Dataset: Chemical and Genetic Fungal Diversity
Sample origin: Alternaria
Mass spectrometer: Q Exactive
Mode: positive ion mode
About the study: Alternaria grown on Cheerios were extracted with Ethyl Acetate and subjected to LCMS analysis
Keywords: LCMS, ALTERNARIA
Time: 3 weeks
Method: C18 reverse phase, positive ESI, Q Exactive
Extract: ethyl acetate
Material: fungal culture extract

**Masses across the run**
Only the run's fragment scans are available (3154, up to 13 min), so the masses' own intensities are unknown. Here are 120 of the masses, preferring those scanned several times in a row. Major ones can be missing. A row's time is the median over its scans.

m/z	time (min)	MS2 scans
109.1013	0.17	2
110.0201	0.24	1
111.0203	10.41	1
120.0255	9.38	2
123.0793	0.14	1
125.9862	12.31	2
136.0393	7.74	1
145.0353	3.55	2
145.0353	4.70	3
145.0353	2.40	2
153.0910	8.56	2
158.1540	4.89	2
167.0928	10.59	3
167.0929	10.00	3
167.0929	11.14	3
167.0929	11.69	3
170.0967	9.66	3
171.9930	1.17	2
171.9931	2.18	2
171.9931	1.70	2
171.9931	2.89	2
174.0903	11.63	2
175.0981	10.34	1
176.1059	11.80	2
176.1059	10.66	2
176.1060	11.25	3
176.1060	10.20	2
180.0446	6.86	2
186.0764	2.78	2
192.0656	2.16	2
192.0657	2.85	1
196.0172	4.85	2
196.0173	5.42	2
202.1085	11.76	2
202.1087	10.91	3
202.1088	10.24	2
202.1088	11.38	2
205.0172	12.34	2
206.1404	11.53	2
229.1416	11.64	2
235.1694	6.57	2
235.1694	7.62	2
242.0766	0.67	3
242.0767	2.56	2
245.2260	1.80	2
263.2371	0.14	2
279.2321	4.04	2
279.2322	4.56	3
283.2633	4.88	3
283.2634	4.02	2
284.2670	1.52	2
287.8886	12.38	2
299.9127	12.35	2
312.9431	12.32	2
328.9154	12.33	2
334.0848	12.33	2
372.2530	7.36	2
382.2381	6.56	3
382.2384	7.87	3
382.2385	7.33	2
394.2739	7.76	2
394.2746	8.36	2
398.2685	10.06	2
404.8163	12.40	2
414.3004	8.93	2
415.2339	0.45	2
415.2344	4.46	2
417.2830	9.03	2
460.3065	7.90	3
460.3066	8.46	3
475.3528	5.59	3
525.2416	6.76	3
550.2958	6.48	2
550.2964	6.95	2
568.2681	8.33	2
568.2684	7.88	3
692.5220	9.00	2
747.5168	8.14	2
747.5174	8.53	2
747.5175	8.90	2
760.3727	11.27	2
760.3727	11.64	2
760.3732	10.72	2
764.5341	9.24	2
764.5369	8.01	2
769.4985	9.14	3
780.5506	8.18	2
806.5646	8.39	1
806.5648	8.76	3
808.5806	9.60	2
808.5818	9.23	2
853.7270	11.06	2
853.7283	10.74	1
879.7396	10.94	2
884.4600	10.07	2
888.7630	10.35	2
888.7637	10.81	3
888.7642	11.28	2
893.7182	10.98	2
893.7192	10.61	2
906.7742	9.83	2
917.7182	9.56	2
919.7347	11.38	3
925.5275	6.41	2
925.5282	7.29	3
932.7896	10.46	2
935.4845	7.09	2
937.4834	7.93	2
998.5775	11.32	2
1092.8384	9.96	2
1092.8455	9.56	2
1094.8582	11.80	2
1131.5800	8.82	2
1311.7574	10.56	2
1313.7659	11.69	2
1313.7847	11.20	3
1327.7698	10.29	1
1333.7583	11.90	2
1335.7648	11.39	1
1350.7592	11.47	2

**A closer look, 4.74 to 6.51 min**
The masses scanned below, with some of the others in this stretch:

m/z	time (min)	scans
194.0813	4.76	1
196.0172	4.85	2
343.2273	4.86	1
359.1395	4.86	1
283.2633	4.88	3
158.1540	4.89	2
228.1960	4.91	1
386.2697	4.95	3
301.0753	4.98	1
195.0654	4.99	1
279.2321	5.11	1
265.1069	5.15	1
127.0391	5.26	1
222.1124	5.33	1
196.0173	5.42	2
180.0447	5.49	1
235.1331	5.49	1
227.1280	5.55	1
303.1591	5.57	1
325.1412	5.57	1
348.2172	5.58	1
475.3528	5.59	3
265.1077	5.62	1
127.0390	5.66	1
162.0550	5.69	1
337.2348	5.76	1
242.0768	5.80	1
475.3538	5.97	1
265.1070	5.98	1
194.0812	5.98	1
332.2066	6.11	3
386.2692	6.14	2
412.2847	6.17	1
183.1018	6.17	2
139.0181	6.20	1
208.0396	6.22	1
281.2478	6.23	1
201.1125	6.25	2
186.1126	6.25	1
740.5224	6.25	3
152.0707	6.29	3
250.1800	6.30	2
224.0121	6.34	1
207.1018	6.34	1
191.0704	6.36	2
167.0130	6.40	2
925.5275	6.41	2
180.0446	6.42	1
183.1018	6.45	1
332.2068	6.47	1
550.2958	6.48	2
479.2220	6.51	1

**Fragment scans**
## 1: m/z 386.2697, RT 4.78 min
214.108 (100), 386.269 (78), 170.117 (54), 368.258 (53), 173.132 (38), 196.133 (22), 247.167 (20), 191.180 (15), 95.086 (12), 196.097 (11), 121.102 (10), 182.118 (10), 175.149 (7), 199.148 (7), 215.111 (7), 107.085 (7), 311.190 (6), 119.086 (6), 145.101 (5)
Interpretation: Likely formula C24H35NO3 ([M+H]+, ion C24H36NO3+).
Peak formulas, by exact mass: 95.086 = C7H11+ | 107.085 = C8H11+ | 119.086 = C9H11+ | 121.102 = C9H13+ | 145.101 = C11H13+ | 170.117 = C9H16NO2+ | 173.132 = C13H17+ | 175.149 = C13H19+ | 182.118 = C10H16NO2+ | 191.180 = C14H23+ | 196.097 = C10H14NO3+ | 196.133 = C11H18NO2+ | 199.148 = C15H19+ | 368.258 = C24H34NO2+ | 386.269 = precursor

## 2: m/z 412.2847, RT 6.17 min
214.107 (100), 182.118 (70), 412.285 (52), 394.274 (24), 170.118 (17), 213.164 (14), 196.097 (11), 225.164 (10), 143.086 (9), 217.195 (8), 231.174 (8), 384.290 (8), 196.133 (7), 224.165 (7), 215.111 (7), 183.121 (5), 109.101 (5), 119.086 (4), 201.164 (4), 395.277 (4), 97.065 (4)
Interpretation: The ion is C26H38NO3+.
Peak formulas, by exact mass: 97.065 = C6H9O+ | 109.101 = C8H13+ | 119.086 = C9H11+ | 143.086 = C11H11+ | 170.118 = C9H16NO2+ | 182.118 = C10H16NO2+ | 196.097 = C10H14NO3+ | 196.133 = C11H18NO2+ | 201.164 = C15H21+ | 213.164 = C16H21+ | 217.195 = C16H25+ | 224.165 = C13H22NO2+ | 225.164 = C17H21+ | 231.174 = C16H23O+ | 384.290 = C25H38NO2+ | 394.274 = C26H36NO2+ | 412.285 = precursor

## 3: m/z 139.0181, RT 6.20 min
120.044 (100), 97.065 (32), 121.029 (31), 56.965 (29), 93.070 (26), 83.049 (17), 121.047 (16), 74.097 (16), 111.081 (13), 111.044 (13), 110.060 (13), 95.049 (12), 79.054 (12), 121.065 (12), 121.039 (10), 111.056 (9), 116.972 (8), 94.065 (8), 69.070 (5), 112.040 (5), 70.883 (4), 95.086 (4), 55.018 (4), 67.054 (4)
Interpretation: Likely calcium adduct ion: CaC4H7N2O+. A better scan would help confirm this.

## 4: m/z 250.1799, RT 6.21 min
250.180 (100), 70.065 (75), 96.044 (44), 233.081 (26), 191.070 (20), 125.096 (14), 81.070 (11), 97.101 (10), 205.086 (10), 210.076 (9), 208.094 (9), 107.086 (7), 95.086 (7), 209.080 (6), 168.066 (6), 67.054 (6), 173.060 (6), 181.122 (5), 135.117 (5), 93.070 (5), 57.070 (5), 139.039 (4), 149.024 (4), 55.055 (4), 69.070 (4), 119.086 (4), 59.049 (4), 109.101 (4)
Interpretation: Likely formula C15H23NO2 ([M+H]+, ion C15H24NO2+).
Peak formulas, by exact mass: 55.055 = C4H7+ | 57.070 = C4H9+ | 59.049 = C3H7O+ | 67.054 = C5H7+ | 69.070 = C5H9+ | 70.065 = C4H8N+ | 81.070 = C6H9+ | 93.070 = C7H9+ | 95.086 = C7H11+ | 96.044 = C5H6NO+ | 97.101 = C7H13+ | 107.086 = C8H11+ | 109.101 = C8H13+ | 119.086 = C9H11+ | 125.096 = C8H13O+ | 135.117 = C10H15+ | 181.122 = C11H17O2+ | 250.180 = precursor
Chance of each structure for C15H23NO2 [M+H]+: 0.45 1-(2,3-dihydro-1H-pyrrol-1-yl)-2-methyldec-8-ene-1,3-dione, CC=CCCCCC(=O)C(C)C(=O)N1C=CCC1 | 0.05 CC=CCCCCC1=C(C)C(=O)N2CCCC2O1 | 0.50 not listed

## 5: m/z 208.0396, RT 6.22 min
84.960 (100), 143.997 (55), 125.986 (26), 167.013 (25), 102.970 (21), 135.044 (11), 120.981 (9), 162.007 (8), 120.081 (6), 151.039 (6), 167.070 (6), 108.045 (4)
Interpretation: Likely calcium adduct ion: CaC7H10N3O2+. A better scan would help confirm this.

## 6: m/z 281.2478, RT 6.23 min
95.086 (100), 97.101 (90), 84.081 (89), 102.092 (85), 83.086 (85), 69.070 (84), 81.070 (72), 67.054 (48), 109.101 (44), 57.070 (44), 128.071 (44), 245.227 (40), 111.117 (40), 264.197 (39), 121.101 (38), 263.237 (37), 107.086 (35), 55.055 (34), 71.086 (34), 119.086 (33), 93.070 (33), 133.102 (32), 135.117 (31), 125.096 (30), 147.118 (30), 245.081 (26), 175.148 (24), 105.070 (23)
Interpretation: Losses from the precursor: H2O to 263.237, 2 H2O to 245.227. By mass alone: 135.117 C10H15+, 125.096 C8H13O+, 121.101 C9H13+, 111.117 C8H15+, 109.101 C8H13+, 107.086 C8H11+, 97.101 C7H13+, 95.086 C7H11+, 93.070 C7H9+, 83.086 C6H11+, 81.070 C6H9+, 71.086 C5H11+, 69.070 C5H9+, 67.054 C5H7+, 57.070 C4H9+, 55.055 C4H7+.

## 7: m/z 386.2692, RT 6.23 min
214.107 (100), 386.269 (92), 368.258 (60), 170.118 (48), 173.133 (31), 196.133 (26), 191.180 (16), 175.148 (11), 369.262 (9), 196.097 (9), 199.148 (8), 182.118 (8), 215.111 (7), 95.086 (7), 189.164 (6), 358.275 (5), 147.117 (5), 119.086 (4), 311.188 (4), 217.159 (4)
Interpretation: Likely formula C24H35NO3 ([M+H]+, ion C24H36NO3+).
Peak formulas, by exact mass: 95.086 = C7H11+ | 119.086 = C9H11+ | 147.117 = C11H15+ | 170.118 = C9H16NO2+ | 173.133 = C13H17+ | 175.148 = C13H19+ | 182.118 = C10H16NO2+ | 189.164 = C14H21+ | 191.180 = C14H23+ | 196.097 = C10H14NO3+ | 196.133 = C11H18NO2+ | 199.148 = C15H19+ | 217.159 = C15H21O+ | 358.275 = C23H36NO2+ | 368.258 = C24H34NO2+ | 386.269 = precursor

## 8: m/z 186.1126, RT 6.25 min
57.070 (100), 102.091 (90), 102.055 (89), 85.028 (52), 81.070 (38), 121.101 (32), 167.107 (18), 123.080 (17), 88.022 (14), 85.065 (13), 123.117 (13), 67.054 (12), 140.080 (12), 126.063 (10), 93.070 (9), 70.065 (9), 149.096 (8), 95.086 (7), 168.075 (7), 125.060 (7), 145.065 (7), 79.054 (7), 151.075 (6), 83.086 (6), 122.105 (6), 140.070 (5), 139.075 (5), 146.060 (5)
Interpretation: Likely formula C9H15NO3 ([M+H]+, ion C9H16NO3+).
Peak formulas, by exact mass: 57.070 = C4H9+ | 67.054 = C5H7+ | 70.065 = C4H8N+ | 79.054 = C6H7+ | 81.070 = C6H9+ | 83.086 = C6H11+ | 85.028 = C4H5O2+ | 85.065 = C5H9O+ | 93.070 = C7H9+ | 95.086 = C7H11+ | 102.055 = C4H8NO2+ | 102.091 = C5H12NO+ | 123.080 = C8H11O+ | 125.060 = C7H9O2+ | 139.075 = C8H11O2+ | 140.070 = C7H10NO2+ | 151.075 = C9H11O2+
Chance of each structure for C9H15NO3 [M+H]+: 0.07 CC(=O)CC(=O)NC(=O)CC(C)C (in silico) | 0.06 2-methyl-N-(3-oxobutanoyl)butanamide, CCC(C)C(=O)NC(=O)CC(C)=O | 0.04 N-(3-oxobutanoyl)pentanamide, CCCCC(=O)NC(=O)CC(C)=O | 0.83 not listed

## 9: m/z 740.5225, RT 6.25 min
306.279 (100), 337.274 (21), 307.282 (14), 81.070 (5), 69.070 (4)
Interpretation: Likely formula C41H74NO8P ([M+H]+, ion C41H75NO8P+).
Peak formulas, by exact mass: 69.070 = C5H9+ | 81.070 = C6H9+ | 306.279 = C20H36NO+ | 337.274 = C21H37O3+

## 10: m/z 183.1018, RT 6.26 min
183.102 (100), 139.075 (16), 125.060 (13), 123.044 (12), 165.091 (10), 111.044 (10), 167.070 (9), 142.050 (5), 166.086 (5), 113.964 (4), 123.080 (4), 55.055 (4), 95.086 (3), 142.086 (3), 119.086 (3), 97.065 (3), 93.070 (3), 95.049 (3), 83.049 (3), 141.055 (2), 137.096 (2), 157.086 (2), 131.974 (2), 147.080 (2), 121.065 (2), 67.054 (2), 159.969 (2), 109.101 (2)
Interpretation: Likely formula C10H14O3 ([M+H]+, ion C10H15O3+).
Peak formulas, by exact mass: 55.055 = C4H7+ | 67.054 = C5H7+ | 83.049 = C5H7O+ | 93.070 = C7H9+ | 95.049 = C6H7O+ | 95.086 = C7H11+ | 97.065 = C6H9O+ | 109.101 = C8H13+ | 111.044 = C6H7O2+ | 119.086 = C9H11+ | 121.065 = C8H9O+ | 123.044 = C7H7O2+ | 123.080 = C8H11O+ | 125.060 = C7H9O2+ | 137.096 = C9H13O+ | 139.075 = C8H11O2+ | 141.055 = C7H9O3+ | 147.080 = C10H11O+ | 157.086 = C8H13O3+ | 165.091 = C10H13O2+ | 167.070 = C9H11O3+ | 183.102 = precursor

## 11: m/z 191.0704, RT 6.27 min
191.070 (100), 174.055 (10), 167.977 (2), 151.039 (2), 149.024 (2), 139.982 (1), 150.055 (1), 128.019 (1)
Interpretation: The ion is C11H11O3+. A better scan would help confirm this.

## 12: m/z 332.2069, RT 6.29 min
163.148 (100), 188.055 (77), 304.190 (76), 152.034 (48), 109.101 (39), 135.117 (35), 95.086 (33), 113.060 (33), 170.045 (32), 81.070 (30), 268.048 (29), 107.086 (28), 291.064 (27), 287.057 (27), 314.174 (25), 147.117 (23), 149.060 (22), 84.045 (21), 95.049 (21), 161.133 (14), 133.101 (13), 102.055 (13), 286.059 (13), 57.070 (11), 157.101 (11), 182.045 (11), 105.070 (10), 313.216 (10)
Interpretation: Ion formula probably C16H30NO6+. The call may need more than this one scan.
Peak formulas, by exact mass: 57.070 = C4H9+ | 81.070 = C6H9+ | 95.049 = C6H7O+ | 95.086 = C7H11+ | 105.070 = C8H9+ | 107.086 = C8H11+ | 109.101 = C8H13+ | 113.060 = C6H9O2+ | 133.101 = C10H13+ | 135.117 = C10H15+ | 147.117 = C11H15+ | 149.060 = C9H9O2+ | 152.034 = C7H6NO3+ | 157.101 = C12H13+ | 161.133 = C12H17+ | 163.148 = C12H19+ | 170.045 = C7H8NO4+ | 182.045 = C8H8NO4+ | 188.055 = C7H10NO5+

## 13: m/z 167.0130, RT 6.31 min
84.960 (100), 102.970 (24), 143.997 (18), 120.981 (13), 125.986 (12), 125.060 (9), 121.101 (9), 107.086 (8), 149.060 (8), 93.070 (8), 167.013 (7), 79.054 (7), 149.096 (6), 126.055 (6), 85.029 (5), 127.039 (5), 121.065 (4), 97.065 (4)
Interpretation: Likely inorganic or metal-containing ion.

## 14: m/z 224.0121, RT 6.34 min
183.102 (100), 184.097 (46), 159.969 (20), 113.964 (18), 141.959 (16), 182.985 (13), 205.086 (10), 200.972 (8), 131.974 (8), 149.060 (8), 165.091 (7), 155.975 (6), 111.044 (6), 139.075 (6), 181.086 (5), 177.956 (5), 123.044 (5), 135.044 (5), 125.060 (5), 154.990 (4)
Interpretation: Likely iron adduct ion: FeC7H10N3O2+.

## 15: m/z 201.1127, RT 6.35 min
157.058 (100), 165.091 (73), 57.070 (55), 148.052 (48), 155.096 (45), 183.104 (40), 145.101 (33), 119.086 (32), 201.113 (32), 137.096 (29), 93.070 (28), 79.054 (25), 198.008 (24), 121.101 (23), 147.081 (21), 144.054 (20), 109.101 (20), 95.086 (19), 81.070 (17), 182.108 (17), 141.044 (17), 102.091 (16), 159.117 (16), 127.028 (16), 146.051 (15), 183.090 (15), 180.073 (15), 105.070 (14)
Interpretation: Likely formula C10H16O4 ([M+H]+, ion C10H17O4+).

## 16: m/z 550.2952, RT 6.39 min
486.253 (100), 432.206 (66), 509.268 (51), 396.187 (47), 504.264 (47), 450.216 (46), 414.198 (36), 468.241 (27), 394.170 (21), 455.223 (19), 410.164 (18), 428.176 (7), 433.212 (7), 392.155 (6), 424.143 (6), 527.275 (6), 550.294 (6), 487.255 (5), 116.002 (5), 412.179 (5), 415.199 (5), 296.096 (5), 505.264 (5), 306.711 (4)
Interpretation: Ion formula probably C34H41NNaO4+. This ion alone may not settle the call.
Peak formulas, by exact mass: 396.187 = C31H24+• | 414.198 = C31H26O+• | 432.206 = C29H29NaO2+• | 450.216 = C29H31NaO3+• | 455.223 = C30H31O4+ | 504.264 = C33H37NaO3+• | 550.294 = precursor

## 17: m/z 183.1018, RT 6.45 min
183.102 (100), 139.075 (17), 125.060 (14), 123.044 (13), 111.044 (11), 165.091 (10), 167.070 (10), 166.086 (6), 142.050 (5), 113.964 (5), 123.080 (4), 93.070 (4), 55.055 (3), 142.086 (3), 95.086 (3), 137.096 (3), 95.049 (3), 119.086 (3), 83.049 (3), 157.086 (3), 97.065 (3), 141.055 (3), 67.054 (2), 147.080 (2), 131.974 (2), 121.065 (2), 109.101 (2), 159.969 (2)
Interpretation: Likely formula C10H14O3 ([M+H]+, ion C10H15O3+).
Peak formulas, by exact mass: 55.055 = C4H7+ | 67.054 = C5H7+ | 83.049 = C5H7O+ | 93.070 = C7H9+ | 95.049 = C6H7O+ | 95.086 = C7H11+ | 97.065 = C6H9O+ | 109.101 = C8H13+ | 111.044 = C6H7O2+ | 119.086 = C9H11+ | 121.065 = C8H9O+ | 123.044 = C7H7O2+ | 123.080 = C8H11O+ | 125.060 = C7H9O2+ | 137.096 = C9H13O+ | 139.075 = C8H11O2+ | 141.055 = C7H9O3+ | 147.080 = C10H11O+ | 157.086 = C8H13O3+ | 165.091 = C10H13O2+ | 167.070 = C9H11O3+ | 183.102 = precursor

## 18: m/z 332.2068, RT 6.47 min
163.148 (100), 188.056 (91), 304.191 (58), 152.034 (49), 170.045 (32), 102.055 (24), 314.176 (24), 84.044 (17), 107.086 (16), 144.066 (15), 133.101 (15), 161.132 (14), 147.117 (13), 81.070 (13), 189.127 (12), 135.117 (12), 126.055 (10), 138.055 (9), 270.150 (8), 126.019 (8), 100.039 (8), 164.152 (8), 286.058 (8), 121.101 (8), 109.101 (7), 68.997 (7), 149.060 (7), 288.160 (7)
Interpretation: By mass alone: 163.148 C12H19+, 144.066 C6H10NO3+, 135.117 C10H15+, 126.055 C6H8NO2+, 126.019 C5H4NO3+, 121.101 C9H13+, 109.101 C8H13+, 107.086 C8H11+, 102.055 C4H8NO2+, 100.039 C4H6NO2+, 84.044 C4H6NO+, 81.070 C6H9+.

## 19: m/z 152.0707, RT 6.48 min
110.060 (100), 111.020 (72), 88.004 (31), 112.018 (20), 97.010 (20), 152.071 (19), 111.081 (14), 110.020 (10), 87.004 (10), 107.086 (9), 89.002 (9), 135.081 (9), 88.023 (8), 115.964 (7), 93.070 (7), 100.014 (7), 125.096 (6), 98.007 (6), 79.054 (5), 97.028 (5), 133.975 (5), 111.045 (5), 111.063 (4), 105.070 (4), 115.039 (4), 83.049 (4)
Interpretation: Likely formula C8H9NO2 ([M+H]+, ion C8H10NO2+). Some main peaks are unassigned, so the spectrum may be mixed.

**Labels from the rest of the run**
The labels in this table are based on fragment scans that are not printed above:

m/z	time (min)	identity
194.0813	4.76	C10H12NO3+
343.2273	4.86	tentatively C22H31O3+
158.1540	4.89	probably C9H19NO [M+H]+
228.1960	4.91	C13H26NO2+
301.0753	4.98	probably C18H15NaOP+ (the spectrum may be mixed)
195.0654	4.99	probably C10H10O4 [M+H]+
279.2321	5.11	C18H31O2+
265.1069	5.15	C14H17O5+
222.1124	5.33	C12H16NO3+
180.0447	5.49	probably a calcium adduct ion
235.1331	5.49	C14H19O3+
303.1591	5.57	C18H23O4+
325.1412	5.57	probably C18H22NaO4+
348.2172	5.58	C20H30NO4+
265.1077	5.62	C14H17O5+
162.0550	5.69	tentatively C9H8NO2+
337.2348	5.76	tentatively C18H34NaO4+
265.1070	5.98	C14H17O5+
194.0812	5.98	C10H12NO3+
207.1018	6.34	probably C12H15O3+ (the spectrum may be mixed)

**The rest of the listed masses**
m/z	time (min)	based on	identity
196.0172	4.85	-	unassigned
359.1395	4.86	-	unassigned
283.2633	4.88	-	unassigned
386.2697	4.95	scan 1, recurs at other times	probably C24H35NO3 [M+H]+ (perhaps background, or a peak's tail)
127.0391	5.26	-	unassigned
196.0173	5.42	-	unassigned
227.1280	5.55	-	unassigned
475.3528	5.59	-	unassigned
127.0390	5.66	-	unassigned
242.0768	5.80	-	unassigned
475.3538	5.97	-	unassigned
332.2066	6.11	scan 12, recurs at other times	tentatively C16H30NO6+ (perhaps background, or a peak's tail)
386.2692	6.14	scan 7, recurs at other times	probably C24H35NO3 [M+H]+ (perhaps background, or a peak's tail)
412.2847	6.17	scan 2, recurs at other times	C26H38NO3+ (perhaps background, or a peak's tail)
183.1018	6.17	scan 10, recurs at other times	probably C10H14O3 [M+H]+ (perhaps background, or a peak's tail)
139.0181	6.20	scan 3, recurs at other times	probably a calcium adduct ion (perhaps background, or a peak's tail)
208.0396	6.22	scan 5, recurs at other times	probably a calcium adduct ion (perhaps background, or a peak's tail)
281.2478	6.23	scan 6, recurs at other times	unassigned (perhaps background, or a peak's tail)
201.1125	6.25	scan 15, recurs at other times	probably C10H16O4 [M+H]+ (perhaps background, or a peak's tail)
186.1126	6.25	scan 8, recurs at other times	probably C9H15NO3 [M+H]+ (perhaps background, or a peak's tail)
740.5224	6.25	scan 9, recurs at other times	probably C41H74NO8P [M+H]+ (perhaps background, or a peak's tail)
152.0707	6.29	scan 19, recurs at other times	probably C8H9NO2 [M+H]+ (the spectrum may be mixed) (perhaps background, or a peak's tail)
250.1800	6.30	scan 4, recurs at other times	probably C15H23NO2 [M+H]+ (perhaps background, or a peak's tail)
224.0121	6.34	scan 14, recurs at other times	probably an iron adduct ion (perhaps background, or a peak's tail)
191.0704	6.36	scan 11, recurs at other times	probably C11H11O3+ (perhaps background, or a peak's tail)
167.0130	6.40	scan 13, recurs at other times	probably an inorganic or metal-containing ion (perhaps background, or a peak's tail)
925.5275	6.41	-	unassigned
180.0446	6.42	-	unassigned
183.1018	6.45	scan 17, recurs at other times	probably C10H14O3 [M+H]+ (perhaps background, or a peak's tail)
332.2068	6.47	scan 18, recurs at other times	unassigned (perhaps background, or a peak's tail)
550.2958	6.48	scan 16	tentatively C34H41NNaO4+
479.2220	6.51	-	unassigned